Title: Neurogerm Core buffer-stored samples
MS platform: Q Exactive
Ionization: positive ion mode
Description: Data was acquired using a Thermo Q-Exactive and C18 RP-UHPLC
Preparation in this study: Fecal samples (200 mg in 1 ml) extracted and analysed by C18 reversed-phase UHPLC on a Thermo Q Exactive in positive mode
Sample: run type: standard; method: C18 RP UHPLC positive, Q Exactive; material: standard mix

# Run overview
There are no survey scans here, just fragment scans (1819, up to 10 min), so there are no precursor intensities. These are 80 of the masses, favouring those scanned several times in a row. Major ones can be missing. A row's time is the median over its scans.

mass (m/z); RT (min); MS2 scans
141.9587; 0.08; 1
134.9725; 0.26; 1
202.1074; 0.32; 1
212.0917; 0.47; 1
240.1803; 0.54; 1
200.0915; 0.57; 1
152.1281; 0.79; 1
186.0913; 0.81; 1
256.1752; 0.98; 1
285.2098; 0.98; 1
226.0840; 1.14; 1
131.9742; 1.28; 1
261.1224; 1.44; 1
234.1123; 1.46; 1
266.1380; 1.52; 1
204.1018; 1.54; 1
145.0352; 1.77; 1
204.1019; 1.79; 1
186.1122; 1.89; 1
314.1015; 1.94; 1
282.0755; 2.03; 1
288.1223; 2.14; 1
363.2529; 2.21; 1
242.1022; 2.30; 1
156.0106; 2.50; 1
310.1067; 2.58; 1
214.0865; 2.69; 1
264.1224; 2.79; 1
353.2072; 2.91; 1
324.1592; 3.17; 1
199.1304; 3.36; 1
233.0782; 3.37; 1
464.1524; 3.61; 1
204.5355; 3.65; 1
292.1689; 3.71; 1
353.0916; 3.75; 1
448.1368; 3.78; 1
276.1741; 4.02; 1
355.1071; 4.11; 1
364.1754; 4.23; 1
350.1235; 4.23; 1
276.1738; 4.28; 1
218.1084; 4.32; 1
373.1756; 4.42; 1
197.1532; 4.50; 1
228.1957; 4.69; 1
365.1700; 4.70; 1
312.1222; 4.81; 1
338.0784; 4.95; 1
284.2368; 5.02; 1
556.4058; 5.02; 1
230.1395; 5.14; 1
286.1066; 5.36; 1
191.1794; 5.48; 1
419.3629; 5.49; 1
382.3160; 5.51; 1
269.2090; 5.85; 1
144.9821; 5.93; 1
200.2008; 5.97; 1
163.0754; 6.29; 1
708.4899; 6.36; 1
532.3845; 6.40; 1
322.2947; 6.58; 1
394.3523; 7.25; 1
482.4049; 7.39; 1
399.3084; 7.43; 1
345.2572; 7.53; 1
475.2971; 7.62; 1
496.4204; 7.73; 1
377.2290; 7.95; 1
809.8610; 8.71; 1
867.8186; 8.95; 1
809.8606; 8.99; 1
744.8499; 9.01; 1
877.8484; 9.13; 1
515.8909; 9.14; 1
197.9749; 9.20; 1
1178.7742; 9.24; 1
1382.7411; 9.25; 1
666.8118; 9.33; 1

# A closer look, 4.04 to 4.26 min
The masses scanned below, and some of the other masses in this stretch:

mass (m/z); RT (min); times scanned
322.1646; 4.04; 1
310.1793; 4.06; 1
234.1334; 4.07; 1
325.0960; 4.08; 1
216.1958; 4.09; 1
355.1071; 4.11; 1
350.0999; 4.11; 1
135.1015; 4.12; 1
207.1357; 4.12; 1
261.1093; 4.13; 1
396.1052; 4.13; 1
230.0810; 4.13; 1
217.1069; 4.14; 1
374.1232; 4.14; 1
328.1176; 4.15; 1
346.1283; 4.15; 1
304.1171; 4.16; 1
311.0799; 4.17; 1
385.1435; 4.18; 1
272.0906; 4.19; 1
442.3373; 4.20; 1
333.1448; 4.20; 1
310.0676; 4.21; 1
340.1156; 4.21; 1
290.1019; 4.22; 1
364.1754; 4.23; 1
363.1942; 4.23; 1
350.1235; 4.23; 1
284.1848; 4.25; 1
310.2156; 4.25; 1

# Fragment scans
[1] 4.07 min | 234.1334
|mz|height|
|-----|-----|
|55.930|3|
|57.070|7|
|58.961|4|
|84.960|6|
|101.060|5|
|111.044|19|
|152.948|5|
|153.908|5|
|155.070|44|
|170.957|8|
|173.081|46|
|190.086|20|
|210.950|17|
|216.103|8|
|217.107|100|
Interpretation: Likely Lactone G (AA-DEG), O=C1CCCCC(=O)OCCOCCO1 or a close isomer (C10H16O5, [M+NH4]+).
Ranked candidates for C10H16O5 [M+NH4]+: Lactone G (AA-DEG), O=C1CCCCC(=O)OCCOCCO1 (0.41); other (0.59)
Peak formulas, by exact mass: 217.107: C10H17O5+ loss of NH3; 173.081: C8H13O4+ loss of C2H7NO; 155.070: C8H11O3+; 111.044: C6H7O2+; 101.060: C5H9O2+ loss of C5H11NO3; 57.070: C4H9+ loss of C6H11NO5

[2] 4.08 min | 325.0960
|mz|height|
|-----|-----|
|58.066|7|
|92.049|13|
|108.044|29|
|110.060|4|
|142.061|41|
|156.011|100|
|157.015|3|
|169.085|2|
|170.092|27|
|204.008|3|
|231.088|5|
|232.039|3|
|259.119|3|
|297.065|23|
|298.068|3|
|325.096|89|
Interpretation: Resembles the [M+H]+ spectrum of sulfacytine (CCn1ccc(NS(=O)(=O)c2ccc(N)cc2)nc1=O, m/z 295.0859); the precursor differs by +CH2O. (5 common, 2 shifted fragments) Ion C13H17N4O4S+, neutral C13H16N4O4S. The link is tentative.
Peak formulas, by exact mass: 325.096: C13H17N4O4S+ (precursor); 170.092: C7H12N3O2+ loss of C6H5NO2S; 156.011: C6H6NO2S+ loss of C7H11N3O2; 142.061: C5H8N3O2+ loss of C8H9NO2S; 110.060: C6H8NO+; 108.044: C6H6NO+; 92.049: C6H6N+

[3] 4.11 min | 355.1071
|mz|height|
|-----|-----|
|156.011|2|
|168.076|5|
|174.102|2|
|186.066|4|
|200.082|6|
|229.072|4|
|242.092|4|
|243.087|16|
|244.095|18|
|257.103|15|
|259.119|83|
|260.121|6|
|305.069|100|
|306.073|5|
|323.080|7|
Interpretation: C14H19N4O5S+; most likely C14H18N4O5S as [M+H]+. No structure assigned.
Peak formulas, by exact mass: 323.080: C13H15N4O4S+ loss of CH4O; 305.069: C13H13N4O3S+; 259.119: C13H15N4O2+ loss of CH4O3S; 257.103: C13H13N4O2+; 244.095: C12H12N4O2+•; 243.087: C12H11N4O2+; 229.072: C11H9N4O2+; 200.082: C11H10N3O+ loss of C3H9NO4S; 186.066: C10H8N3O+ loss of C4H11NO4S; 168.076: C7H10N3O2+ loss of C7H9NO3S

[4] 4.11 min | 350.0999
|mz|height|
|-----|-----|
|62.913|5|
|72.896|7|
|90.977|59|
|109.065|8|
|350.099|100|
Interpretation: Ion formula C18H17NNaO5+; adduct and structure open. This ion alone may not settle the call.

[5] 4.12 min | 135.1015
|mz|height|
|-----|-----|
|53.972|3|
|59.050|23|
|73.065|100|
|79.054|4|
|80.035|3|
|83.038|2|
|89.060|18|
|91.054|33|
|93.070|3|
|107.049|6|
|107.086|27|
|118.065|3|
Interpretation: C6H15O3+; most likely C6H14O3 as [M+H]+. No structure assigned. Likely class: Organooxygen compounds. A better scan would help confirm this.
Ranked candidates for C6H14O3 [M+H]+: 2-(2-Ethoxyethoxy)ethanol, CCOCCOCCO (0.31); Diglyme, COCCOCCOC (0.06); other (0.63)
Peak formulas, by exact mass: 89.060: C4H9O2+ loss of C2H6O; 73.065: C4H9O+ loss of C2H6O2; 59.050: C3H7O+ loss of C3H8O2

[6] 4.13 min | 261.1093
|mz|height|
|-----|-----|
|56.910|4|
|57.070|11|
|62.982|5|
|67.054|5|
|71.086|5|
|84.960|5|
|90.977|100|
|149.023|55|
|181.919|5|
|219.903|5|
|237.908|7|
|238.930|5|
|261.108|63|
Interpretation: Reads as inorganic or metal-containing ion. A better scan would help confirm this.

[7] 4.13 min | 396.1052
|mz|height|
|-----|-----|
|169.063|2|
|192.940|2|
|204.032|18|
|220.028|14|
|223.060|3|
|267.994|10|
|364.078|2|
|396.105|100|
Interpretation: Tentative composition C19H19NNaO7+. This ion alone may not settle the call.

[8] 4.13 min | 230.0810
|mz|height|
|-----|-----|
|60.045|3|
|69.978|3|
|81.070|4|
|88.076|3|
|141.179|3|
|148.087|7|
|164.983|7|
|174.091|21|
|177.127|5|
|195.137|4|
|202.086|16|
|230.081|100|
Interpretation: Tentative composition C13H12NO3+.
Ranked candidates for C13H11NO3 [M+H]+: O=C(O)c1ccc2c(c1)N=C1CCCC1C2=O (0.20); Bruceolline H, CC1(C)C(=O)C(=O)c2c1[nH]c1cc(O)ccc21 (0.12); O=CC1=C(c2ccc(N3CCCC3)c3c2O3)O1 (0.04); [(E)-2-[5-(2-methyl-4-pyridinyl)furan-2-yl]ethenyl] formate, Cc1cc(-c2ccc(C=COC=O)o2)ccn1 (0.04); other (0.60)
Peak formulas, by exact mass: 230.081: C13H12NO3+ (precursor); 202.086: C12H12NO2+ loss of CO; 174.091: C11H12NO+ loss of C2O2; 60.045: C2H6NO+ loss of C11H6O2

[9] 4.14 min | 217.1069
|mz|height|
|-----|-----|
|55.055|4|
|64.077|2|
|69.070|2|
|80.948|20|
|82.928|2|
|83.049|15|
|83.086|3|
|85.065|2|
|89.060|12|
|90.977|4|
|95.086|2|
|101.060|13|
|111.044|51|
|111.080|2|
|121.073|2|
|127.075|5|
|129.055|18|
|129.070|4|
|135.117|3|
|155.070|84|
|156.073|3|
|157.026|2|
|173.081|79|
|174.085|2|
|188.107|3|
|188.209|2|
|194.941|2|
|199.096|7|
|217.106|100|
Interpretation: Ion formula C10H17O5+; adduct and structure open.
Peak formulas, by exact mass: 217.106: C10H17O5+ (precursor); 199.096: C10H15O4+ loss of H2O; 173.081: C8H13O4+ loss of C2H4O; 155.070: C8H11O3+ loss of C2H6O2; 129.055: C6H9O3+ loss of C4H8O2; 127.075: C7H11O2+ loss of C3H6O3; 111.044: C6H7O2+ loss of C4H10O3; 101.060: C5H9O2+ loss of C5H8O3; 89.060: C4H9O2+ loss of C6H8O3; 83.049: C5H7O+ loss of C5H10O4; 55.055: C4H7+ loss of C6H10O5

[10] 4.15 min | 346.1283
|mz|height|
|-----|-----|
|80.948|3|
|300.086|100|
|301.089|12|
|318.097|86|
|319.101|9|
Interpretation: C18H20NO6+; most likely C18H19NO6 as [M+H]+. No structure assigned.
Peak formulas, by exact mass: 318.097: C16H16NO6+ loss of C2H4; 300.086: C16H14NO5+ loss of C2H6O

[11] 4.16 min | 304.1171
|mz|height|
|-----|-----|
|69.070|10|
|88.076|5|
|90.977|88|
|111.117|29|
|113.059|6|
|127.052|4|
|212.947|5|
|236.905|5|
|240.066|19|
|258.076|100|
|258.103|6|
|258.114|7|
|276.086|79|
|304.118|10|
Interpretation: C16H18NO5+; most likely C16H17NO5 as [M+H]+. No structure assigned.
Ranked candidates for C16H17NO5 [M+H]+: diethyl 6-methoxyquinoline-2,3-dicarboxylate, CCOC(=O)c1cc2cc(OC)ccc2nc1C(=O)OCC (0.04); CCOC(=O)c1cc(C(=O)OCC)c2cccc(C)n2c1=O (0.03); CCOC(=O)c1c(OC)c(-c2ccc(O)cc2)cn(C)c1=O (0.03); other (0.90)
Peak formulas, by exact mass: 304.118: C16H18NO5+ (precursor); 276.086: C14H14NO5+ loss of C2H4; 258.114: C15H16NO3+ loss of CH2O2; 258.076: C14H12NO4+ loss of C2H6O; 240.066: C14H10NO3+; 113.059: C6H9O2+ loss of C10H9NO3; 88.076: C4H10NO+; 69.070: C5H9+

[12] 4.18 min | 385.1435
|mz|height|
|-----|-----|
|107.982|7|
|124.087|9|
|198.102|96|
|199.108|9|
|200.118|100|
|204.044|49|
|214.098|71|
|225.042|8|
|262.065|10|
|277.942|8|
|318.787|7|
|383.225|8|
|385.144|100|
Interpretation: C18H21N6O2S+; most likely C18H20N6O2S as [M+H]+. No structure assigned.
Ranked candidates for C18H20N6O2S [M+H]+: Cc1cc(C)nc(Nc2ccc(S(=O)(=O)Nc3nc(C)cc(C)n3)cc2)n1 (in silico) (0.23); other (0.77)
Peak formulas, by exact mass: 385.144: C18H21N6O2S+ (precursor); 262.065: C12H12N3O2S+ loss of C6H9N3; 214.098: C12H12N3O+ loss of C6H9N3OS; 200.118: C12H14N3+ loss of C6H7N3O2S; 124.087: C6H10N3+

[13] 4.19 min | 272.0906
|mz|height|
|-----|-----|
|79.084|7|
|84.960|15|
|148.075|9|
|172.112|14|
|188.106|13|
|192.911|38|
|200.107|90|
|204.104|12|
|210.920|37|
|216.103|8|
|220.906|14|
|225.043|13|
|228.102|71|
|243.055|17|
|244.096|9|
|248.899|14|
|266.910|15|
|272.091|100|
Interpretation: Tentative composition C15H14NO4+.
Peak formulas, by exact mass: 272.091: C15H14NO4+ (precursor); 244.096: C14H14NO3+ loss of CO; 228.102: C14H14NO2+ loss of CO2; 225.043: C13H7NO3+•; 216.103: C13H14NO2+ loss of C2O2; 200.107: C13H14NO+ loss of C2O3; 188.106: C12H14NO+ loss of C3O3; 172.112: C12H14N+ loss of C3O4; 148.075: C9H10NO+ loss of C6H4O3

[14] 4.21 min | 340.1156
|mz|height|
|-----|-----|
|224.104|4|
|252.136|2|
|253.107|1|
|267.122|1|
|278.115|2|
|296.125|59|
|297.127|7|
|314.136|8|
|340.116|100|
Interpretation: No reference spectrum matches. Ranked ion formulas (unconfirmed): C12H23NO8P+ 0.15. Precursor loses CO2 to 296.125.

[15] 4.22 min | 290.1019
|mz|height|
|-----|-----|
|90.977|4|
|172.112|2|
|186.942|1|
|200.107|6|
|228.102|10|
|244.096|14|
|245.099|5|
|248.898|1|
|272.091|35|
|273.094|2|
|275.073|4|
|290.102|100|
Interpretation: Tentative composition C15H16NO5+. This ion alone may not settle the call.
Peak formulas, by exact mass: 290.102: C15H16NO5+ (precursor); 272.091: C15H14NO4+ loss of H2O; 244.096: C14H14NO3+ loss of CH2O2; 228.102: C14H14NO2+ loss of CH2O3; 200.107: C13H14NO+ loss of C2H2O4; 172.112: C12H14N+ loss of C3H2O5

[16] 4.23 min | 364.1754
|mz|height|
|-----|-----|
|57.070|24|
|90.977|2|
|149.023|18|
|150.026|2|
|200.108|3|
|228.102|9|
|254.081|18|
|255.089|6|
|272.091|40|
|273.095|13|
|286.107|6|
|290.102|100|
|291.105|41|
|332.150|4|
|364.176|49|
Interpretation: Tentative composition C19H26NO6+.
Peak formulas, by exact mass: 364.176: C19H26NO6+ (precursor); 290.102: C15H16NO5+ loss of C4H10O; 286.107: C16H16NO4+; 228.102: C14H14NO2+ loss of C5H12O4; 149.023: C8H5O3+; 57.070: C4H9+

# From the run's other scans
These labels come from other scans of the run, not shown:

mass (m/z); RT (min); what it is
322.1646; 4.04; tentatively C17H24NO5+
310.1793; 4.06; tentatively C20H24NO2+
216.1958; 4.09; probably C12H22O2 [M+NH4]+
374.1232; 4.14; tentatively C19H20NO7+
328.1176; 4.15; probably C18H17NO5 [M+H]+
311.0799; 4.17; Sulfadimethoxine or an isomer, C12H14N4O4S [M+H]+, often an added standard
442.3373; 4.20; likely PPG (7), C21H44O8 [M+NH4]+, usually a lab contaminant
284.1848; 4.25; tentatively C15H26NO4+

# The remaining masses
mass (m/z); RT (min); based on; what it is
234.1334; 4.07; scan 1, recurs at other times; likely Lactone G (AA-DEG) or an isomer, C10H16O5 [M+NH4]+, usually a lab contaminant (perhaps background, or a peak's tail)
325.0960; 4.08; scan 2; probably C13H16N4O4S [M+H]+
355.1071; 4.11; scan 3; probably C14H18N4O5S [M+H]+
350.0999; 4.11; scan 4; probably C18H17NNaO5+
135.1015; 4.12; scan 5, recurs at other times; probably C6H14O3 [M+H]+ (perhaps background, or a peak's tail)
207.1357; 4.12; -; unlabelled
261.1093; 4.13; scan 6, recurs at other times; probably an inorganic or metal-containing ion (perhaps background, or a peak's tail)
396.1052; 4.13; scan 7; tentatively C19H19NNaO7+
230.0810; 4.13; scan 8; tentatively C13H12NO3+
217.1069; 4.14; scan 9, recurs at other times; C10H17O5+ (perhaps background, or a peak's tail)
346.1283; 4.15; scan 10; probably C18H19NO6 [M+H]+
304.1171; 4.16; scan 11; probably C16H17NO5 [M+H]+
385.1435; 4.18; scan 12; probably C18H20N6O2S [M+H]+
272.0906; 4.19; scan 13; tentatively C15H14NO4+
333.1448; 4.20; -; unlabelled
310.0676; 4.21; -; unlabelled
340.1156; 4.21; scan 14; unlabelled
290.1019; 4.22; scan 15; tentatively C15H16NO5+
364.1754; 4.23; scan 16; tentatively C19H26NO6+
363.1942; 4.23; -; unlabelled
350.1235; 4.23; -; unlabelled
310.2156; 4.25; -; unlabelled